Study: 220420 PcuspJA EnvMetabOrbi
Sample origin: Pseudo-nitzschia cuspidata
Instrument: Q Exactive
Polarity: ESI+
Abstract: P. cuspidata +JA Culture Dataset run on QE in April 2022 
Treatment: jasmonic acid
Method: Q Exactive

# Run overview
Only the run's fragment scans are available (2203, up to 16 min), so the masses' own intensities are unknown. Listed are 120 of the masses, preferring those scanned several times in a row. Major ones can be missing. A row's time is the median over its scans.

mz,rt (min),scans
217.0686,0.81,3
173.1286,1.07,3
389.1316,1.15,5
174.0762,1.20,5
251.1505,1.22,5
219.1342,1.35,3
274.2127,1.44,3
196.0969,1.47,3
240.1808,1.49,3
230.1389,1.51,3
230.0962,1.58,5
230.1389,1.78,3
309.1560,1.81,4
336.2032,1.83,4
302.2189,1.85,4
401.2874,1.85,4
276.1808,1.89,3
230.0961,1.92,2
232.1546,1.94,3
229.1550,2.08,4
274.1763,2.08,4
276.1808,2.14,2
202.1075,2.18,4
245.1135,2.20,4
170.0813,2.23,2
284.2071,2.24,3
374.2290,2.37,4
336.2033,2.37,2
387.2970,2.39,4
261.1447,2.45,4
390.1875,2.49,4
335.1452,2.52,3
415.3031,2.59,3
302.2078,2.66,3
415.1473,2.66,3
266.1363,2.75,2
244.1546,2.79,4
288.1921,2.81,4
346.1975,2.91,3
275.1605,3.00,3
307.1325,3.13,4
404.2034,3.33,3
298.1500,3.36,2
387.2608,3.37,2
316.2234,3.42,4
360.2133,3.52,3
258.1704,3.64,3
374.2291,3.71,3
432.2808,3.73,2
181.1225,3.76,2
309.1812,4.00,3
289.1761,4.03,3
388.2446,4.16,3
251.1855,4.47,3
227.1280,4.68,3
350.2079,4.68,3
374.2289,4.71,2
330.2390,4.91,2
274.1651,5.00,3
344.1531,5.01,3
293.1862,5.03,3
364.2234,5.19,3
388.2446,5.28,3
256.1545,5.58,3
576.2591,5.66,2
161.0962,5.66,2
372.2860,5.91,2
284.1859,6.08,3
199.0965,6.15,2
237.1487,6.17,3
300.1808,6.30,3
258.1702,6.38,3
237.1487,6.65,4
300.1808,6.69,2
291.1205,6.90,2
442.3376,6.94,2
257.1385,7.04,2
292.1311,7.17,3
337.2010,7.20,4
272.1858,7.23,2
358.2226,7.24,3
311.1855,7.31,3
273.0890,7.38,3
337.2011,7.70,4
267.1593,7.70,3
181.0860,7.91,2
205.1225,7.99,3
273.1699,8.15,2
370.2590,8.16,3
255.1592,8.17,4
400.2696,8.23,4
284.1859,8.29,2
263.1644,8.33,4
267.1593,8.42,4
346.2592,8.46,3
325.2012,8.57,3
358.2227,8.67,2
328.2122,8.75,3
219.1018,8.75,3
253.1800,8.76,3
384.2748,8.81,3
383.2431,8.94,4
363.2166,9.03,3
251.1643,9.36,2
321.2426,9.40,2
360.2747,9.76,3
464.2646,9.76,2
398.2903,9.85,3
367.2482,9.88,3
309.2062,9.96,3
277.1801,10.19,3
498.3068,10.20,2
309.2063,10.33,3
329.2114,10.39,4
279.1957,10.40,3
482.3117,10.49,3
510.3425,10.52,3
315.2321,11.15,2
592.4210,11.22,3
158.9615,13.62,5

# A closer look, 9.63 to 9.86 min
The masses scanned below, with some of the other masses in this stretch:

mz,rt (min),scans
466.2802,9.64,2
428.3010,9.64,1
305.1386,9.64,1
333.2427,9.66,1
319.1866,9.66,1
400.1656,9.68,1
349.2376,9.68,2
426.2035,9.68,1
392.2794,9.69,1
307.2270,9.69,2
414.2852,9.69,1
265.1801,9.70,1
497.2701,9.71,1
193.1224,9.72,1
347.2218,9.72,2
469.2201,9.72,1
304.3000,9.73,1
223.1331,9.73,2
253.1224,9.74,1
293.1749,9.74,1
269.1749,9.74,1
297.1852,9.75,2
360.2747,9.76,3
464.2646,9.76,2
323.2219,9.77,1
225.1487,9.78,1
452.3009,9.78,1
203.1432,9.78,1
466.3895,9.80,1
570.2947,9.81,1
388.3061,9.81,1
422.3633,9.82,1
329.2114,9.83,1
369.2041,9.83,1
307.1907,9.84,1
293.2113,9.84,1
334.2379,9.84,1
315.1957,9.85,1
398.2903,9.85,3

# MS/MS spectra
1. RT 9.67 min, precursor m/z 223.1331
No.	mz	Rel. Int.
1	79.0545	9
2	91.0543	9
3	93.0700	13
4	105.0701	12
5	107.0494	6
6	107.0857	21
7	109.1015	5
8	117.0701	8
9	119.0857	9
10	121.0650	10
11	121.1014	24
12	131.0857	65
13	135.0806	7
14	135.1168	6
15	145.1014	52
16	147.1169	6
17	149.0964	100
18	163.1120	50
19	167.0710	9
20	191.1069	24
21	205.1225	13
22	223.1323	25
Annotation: Assigned product ions: 149.0964 C10H13O+, 145.1014 C11H13+, 131.0857 C10H11+. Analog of Methyl jasmonate (CCC=CCC1C(=O)CCC1CC(=O)OC); mass difference -2.0157, -H2. Likely C13H18O3, observed as [M+H]+. Probably two fewer hydrogens (one more ring or double bond); the site is not known. The formula is firmer than the structure.

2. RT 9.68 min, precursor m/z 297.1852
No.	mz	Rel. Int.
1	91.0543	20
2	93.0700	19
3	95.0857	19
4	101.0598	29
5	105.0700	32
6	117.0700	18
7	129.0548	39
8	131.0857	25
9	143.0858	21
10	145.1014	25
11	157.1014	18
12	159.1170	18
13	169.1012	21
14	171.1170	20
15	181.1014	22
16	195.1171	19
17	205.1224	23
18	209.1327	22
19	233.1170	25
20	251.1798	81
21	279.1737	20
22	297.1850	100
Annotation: Assigned product ions: 251.1798 C19H23+, 105.0700 C8H9+, 101.0598 C5H9O2+. Composition C20H25O2+; not identified further. Estimated probability 1.00.

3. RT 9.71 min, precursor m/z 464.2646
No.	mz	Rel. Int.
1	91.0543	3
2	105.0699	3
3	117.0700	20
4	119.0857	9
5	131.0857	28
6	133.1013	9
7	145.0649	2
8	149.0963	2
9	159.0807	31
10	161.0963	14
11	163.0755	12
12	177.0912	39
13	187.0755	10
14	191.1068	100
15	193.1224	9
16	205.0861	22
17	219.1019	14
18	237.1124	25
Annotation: Fragment formulas: 237.1124 C13H17O4+, 205.0861 C12H13O3+, 191.1068 C12H15O2+, 177.0912 C11H13O2+, 159.0807 C11H11O+, 131.0857 C10H11+. Likely formula C25H34O7 ([M+NH4]+, ion C25H38NO7+). Estimated probability 0.95.

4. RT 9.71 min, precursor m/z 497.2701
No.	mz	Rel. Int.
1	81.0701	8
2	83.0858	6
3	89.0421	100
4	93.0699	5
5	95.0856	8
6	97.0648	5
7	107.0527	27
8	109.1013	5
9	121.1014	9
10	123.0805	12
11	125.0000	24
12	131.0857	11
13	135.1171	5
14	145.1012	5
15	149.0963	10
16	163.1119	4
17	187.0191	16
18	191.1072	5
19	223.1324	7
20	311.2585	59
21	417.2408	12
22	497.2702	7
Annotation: Low-mass fragments fit 149.0963 C10H13O+, 131.0857 C10H11+, 95.0856 C7H11+, 83.0858 C6H11+, 81.0701 C6H9+. Ranked ion formulas (unconfirmed): C28H42NaO4S+, score 0.10. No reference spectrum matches.

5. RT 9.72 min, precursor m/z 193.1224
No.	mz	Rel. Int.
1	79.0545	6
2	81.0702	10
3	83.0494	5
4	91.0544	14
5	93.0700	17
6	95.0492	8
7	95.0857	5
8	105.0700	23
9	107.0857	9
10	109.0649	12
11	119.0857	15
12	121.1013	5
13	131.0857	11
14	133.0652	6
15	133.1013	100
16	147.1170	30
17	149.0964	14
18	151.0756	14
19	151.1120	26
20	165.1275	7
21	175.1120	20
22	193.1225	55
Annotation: Assigned ions: 175.1120 C12H15O+, 151.1120 C10H15O+, 147.1170 C11H15+, 105.0700 C8H9+. Composition C12H17O2+; not identified further. Estimated probability 1.00.

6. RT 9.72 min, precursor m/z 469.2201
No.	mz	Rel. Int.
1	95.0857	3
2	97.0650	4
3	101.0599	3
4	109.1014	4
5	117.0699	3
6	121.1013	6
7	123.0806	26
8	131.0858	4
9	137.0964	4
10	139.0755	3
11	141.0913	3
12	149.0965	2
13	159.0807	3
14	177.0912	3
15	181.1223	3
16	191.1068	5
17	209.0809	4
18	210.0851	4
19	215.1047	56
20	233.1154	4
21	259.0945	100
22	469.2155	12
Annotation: Elutes with scan 3, and the two masses fit one molecule, C25H34O7, as [M+NH4]+ there and [M+Na]+ here. The ion is then C25H34NaO7+.

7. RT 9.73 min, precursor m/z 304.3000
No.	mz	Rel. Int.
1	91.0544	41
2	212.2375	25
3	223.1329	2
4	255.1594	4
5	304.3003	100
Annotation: Peaks explained: 212.2375 C14H30N+, 91.0544 C7H7+. Benzododecinium, CCCCCCCCCCCC[N+](C)(C)Cc1ccccc1 or a close isomer (C21H38N, [M]+). Estimated probability 0.97.

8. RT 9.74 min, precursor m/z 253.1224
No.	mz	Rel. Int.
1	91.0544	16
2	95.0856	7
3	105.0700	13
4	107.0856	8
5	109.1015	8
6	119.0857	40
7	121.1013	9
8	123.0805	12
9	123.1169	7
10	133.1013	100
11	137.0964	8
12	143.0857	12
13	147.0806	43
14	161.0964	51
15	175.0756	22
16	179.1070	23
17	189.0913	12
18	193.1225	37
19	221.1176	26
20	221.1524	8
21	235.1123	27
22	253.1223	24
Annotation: Likely formula C17H16O2 ([M+H]+, ion C17H17O2+). Estimated probability 0.83.

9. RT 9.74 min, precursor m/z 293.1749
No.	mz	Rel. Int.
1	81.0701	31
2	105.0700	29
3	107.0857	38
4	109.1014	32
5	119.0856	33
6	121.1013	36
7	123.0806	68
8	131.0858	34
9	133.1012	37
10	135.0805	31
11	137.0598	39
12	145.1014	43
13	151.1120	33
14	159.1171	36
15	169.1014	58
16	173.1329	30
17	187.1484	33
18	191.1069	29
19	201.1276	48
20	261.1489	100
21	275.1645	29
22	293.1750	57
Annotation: Fragment formulas: 261.1489 C16H21O3+, 201.1276 C14H17O+, 145.1014 C11H13+. Composition C17H25O4+; not identified further. Estimated probability 0.99.

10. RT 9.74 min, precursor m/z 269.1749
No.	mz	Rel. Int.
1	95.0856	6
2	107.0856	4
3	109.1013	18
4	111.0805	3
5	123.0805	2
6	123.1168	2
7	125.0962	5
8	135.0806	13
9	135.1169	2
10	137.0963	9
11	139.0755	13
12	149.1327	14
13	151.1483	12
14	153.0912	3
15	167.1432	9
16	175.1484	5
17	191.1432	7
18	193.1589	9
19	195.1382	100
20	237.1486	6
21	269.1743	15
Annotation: Assigned ions: 195.1382 C12H19O2+, 109.1013 C8H13+. Likely formula C15H24O4 ([M+H]+, ion C15H25O4+). Estimated probability 0.91.

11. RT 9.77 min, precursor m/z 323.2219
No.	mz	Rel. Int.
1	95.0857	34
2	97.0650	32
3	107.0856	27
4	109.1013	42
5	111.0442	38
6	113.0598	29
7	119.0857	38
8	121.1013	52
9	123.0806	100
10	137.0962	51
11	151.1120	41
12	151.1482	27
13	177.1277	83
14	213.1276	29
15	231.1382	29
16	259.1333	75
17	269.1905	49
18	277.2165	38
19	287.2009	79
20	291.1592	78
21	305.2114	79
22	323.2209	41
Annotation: Peaks explained: 305.2114 C19H29O3+, 177.1277 C12H17O+. Composition C19H31O4+; not identified further. Estimated probability 0.99.

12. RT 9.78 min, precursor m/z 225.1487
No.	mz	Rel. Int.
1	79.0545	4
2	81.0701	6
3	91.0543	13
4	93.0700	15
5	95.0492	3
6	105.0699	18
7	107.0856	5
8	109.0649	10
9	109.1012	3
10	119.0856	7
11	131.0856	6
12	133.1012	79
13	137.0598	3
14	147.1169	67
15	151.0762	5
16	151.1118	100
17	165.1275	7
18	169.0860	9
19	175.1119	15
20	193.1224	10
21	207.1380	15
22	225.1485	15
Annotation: Fragments: 151.1118 C10H15O+, 147.1169 C11H15+, 105.0699 C8H9+. Likely formula C13H20O3 ([M+H]+, ion C13H21O3+). Estimated probability 0.96.
Candidates for C13H20O3 [M+H]+, with the chance of each:
Methyl jasmonate, CCC=CCC1C(=O)CCC1CC(=O)OC 0.22
not listed 0.78

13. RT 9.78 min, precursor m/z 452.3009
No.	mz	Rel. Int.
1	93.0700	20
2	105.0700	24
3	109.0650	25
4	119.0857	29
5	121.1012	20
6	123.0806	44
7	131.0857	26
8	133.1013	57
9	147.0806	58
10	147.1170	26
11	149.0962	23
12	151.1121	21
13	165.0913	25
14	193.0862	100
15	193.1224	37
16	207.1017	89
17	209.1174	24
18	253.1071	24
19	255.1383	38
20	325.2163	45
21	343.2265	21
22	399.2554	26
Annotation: Likely formula C25H38O6 ([M+NH4]+, ion C25H42NO6+). Estimated probability 0.99.

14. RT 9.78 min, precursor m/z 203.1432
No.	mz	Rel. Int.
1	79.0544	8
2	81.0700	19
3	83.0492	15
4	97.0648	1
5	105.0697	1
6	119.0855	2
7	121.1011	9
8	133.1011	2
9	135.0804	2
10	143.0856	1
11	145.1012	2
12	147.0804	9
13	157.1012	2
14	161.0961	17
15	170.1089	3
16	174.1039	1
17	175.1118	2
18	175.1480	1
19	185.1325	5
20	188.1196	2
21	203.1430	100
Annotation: Assigned product ions: 185.1325 C14H17+, 161.0961 C11H13O+, 147.0804 C10H11O+, 83.0492 C5H7O+, 81.0700 C6H9+, 79.0544 C6H7+. Composition C14H19O+; not identified further. Estimated probability 1.00.

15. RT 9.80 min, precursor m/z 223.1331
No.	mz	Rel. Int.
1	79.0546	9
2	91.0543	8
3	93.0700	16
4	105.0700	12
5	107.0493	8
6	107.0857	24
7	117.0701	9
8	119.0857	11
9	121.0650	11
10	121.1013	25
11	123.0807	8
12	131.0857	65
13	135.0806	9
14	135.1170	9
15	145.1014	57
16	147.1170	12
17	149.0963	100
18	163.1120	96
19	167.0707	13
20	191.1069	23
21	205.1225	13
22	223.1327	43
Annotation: Fragment formulas: 191.1069 C12H15O2+, 163.1120 C11H15O+, 149.0963 C10H13O+, 145.1014 C11H13+, 131.0857 C10H11+, 107.0857 C8H11+. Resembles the [M+H]+ spectrum of Methyl jasmonate (CCC=CCC1C(=O)CCC1CC(=O)OC, m/z 225.1485); the precursor differs by -H2. Likely C13H18O3, observed as [M+H]+. Suggests two fewer hydrogens (one more ring or double bond). The link is tentative.

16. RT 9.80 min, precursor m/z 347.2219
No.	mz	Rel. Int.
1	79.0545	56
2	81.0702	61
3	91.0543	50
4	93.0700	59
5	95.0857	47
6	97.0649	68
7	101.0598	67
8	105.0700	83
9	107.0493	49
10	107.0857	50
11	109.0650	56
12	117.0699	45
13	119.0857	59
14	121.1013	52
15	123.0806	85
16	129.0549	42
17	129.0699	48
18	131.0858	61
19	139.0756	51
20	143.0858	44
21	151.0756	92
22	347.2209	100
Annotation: Fragment formulas: 151.0756 C9H11O2+, 105.0700 C8H9+, 97.0649 C6H9O+. Likely formula C21H30O4 ([M+H]+, ion C21H31O4+). Estimated probability 0.73.

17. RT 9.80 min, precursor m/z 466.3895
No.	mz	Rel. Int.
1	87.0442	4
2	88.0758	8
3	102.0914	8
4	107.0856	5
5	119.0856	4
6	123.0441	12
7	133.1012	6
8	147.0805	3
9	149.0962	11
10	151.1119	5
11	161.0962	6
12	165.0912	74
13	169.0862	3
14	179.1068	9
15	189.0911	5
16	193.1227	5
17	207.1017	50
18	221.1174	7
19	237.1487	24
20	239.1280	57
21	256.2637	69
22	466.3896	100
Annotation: Peaks explained: 256.2637 C16H34NO+, 239.1280 C13H19O4+, 237.1487 C14H21O3+, 207.1017 C12H15O3+, 165.0912 C10H13O2+, 123.0441 C7H7O2+. Best ion formula, uncertain: C28H52NO4+. Estimated probability 0.72.

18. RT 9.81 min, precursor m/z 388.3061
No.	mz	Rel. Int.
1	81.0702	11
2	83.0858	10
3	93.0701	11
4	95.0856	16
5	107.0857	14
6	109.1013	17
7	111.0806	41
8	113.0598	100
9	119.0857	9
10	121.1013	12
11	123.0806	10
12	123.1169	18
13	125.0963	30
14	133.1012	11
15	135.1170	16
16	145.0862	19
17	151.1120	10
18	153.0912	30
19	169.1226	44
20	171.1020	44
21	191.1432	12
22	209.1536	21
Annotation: Assigned product ions: 169.1226 C10H17O2+, 113.0598 C6H9O2+. Best ion formula, uncertain: C21H42NO5+. Estimated probability 0.81.

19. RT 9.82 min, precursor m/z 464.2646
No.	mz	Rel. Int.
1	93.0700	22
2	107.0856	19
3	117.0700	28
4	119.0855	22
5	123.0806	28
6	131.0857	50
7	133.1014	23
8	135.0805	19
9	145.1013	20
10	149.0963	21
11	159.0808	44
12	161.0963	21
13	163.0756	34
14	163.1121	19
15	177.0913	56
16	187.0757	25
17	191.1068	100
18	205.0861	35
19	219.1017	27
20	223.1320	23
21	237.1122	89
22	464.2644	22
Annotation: Peaks explained: 237.1122 C13H17O4+, 191.1068 C12H15O2+. Likely formula C25H34O7 ([M+NH4]+, ion C25H38NO7+). Estimated probability 0.93.

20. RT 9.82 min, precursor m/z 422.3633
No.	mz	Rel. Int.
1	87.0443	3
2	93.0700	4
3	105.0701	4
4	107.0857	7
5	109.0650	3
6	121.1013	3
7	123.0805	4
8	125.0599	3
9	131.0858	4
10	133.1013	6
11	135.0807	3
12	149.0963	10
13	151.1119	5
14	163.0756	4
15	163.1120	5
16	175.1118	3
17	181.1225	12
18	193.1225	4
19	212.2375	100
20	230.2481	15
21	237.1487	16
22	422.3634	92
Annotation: Best ion formula, uncertain: C26H48NO3+. Estimated probability 0.72.

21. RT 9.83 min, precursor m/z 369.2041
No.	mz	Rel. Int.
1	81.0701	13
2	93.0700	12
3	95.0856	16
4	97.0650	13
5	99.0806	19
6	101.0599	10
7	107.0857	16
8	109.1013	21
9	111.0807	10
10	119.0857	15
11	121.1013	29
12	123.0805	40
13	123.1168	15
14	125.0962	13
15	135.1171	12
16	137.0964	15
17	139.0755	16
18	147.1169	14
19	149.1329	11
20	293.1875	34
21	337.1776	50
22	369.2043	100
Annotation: Composition C21H30NaO4+; not identified further. This ion alone may not settle the call. Estimated probability 0.95.

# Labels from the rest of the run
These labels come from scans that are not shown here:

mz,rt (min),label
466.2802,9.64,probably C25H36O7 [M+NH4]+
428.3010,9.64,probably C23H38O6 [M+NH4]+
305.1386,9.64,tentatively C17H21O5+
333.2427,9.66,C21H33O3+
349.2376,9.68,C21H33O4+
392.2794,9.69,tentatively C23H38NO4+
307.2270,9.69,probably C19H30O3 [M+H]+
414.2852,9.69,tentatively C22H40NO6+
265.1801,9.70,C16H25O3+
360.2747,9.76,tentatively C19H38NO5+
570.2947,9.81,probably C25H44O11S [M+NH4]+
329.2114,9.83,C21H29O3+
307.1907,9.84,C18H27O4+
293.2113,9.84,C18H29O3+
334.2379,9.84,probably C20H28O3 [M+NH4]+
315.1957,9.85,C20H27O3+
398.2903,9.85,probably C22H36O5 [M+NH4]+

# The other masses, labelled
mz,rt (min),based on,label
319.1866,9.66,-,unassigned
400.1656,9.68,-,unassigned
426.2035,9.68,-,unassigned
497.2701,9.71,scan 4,unassigned
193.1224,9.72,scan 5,C12H17O2+
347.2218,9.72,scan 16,probably C21H30O4 [M+H]+
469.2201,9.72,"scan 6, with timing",probably [M+Na]+ of the molecule that gives 464.2646 (C25H34O7)
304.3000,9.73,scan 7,"Benzododecinium or an isomer, C21H38N [M]+, usually a lab contaminant"
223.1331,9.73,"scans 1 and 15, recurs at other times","probably C13H18O3 [M+H]+ (perhaps background, or a peak's tail)"
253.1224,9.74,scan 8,probably C17H16O2 [M+H]+
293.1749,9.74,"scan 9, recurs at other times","C17H25O4+ (perhaps background, or a peak's tail)"
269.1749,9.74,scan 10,probably C15H24O4 [M+H]+
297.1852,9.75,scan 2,C20H25O2+
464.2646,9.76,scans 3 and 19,probably C25H34O7 [M+NH4]+
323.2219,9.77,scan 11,C19H31O4+
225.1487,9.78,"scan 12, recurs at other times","probably C13H20O3 [M+H]+ (perhaps background, or a peak's tail)"
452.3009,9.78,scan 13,probably C25H38O6 [M+NH4]+
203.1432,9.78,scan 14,C14H19O+
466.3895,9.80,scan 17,tentatively C28H52NO4+
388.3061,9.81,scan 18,tentatively C21H42NO5+
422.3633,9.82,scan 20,tentatively C26H48NO3+
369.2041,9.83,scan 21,probably C21H30NaO4+

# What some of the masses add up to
- At 9.76 min, 2 masses probably come from one molecule, C25H34O7: 464.2646 [M+NH4]+ and 469.2201 [M+Na]+.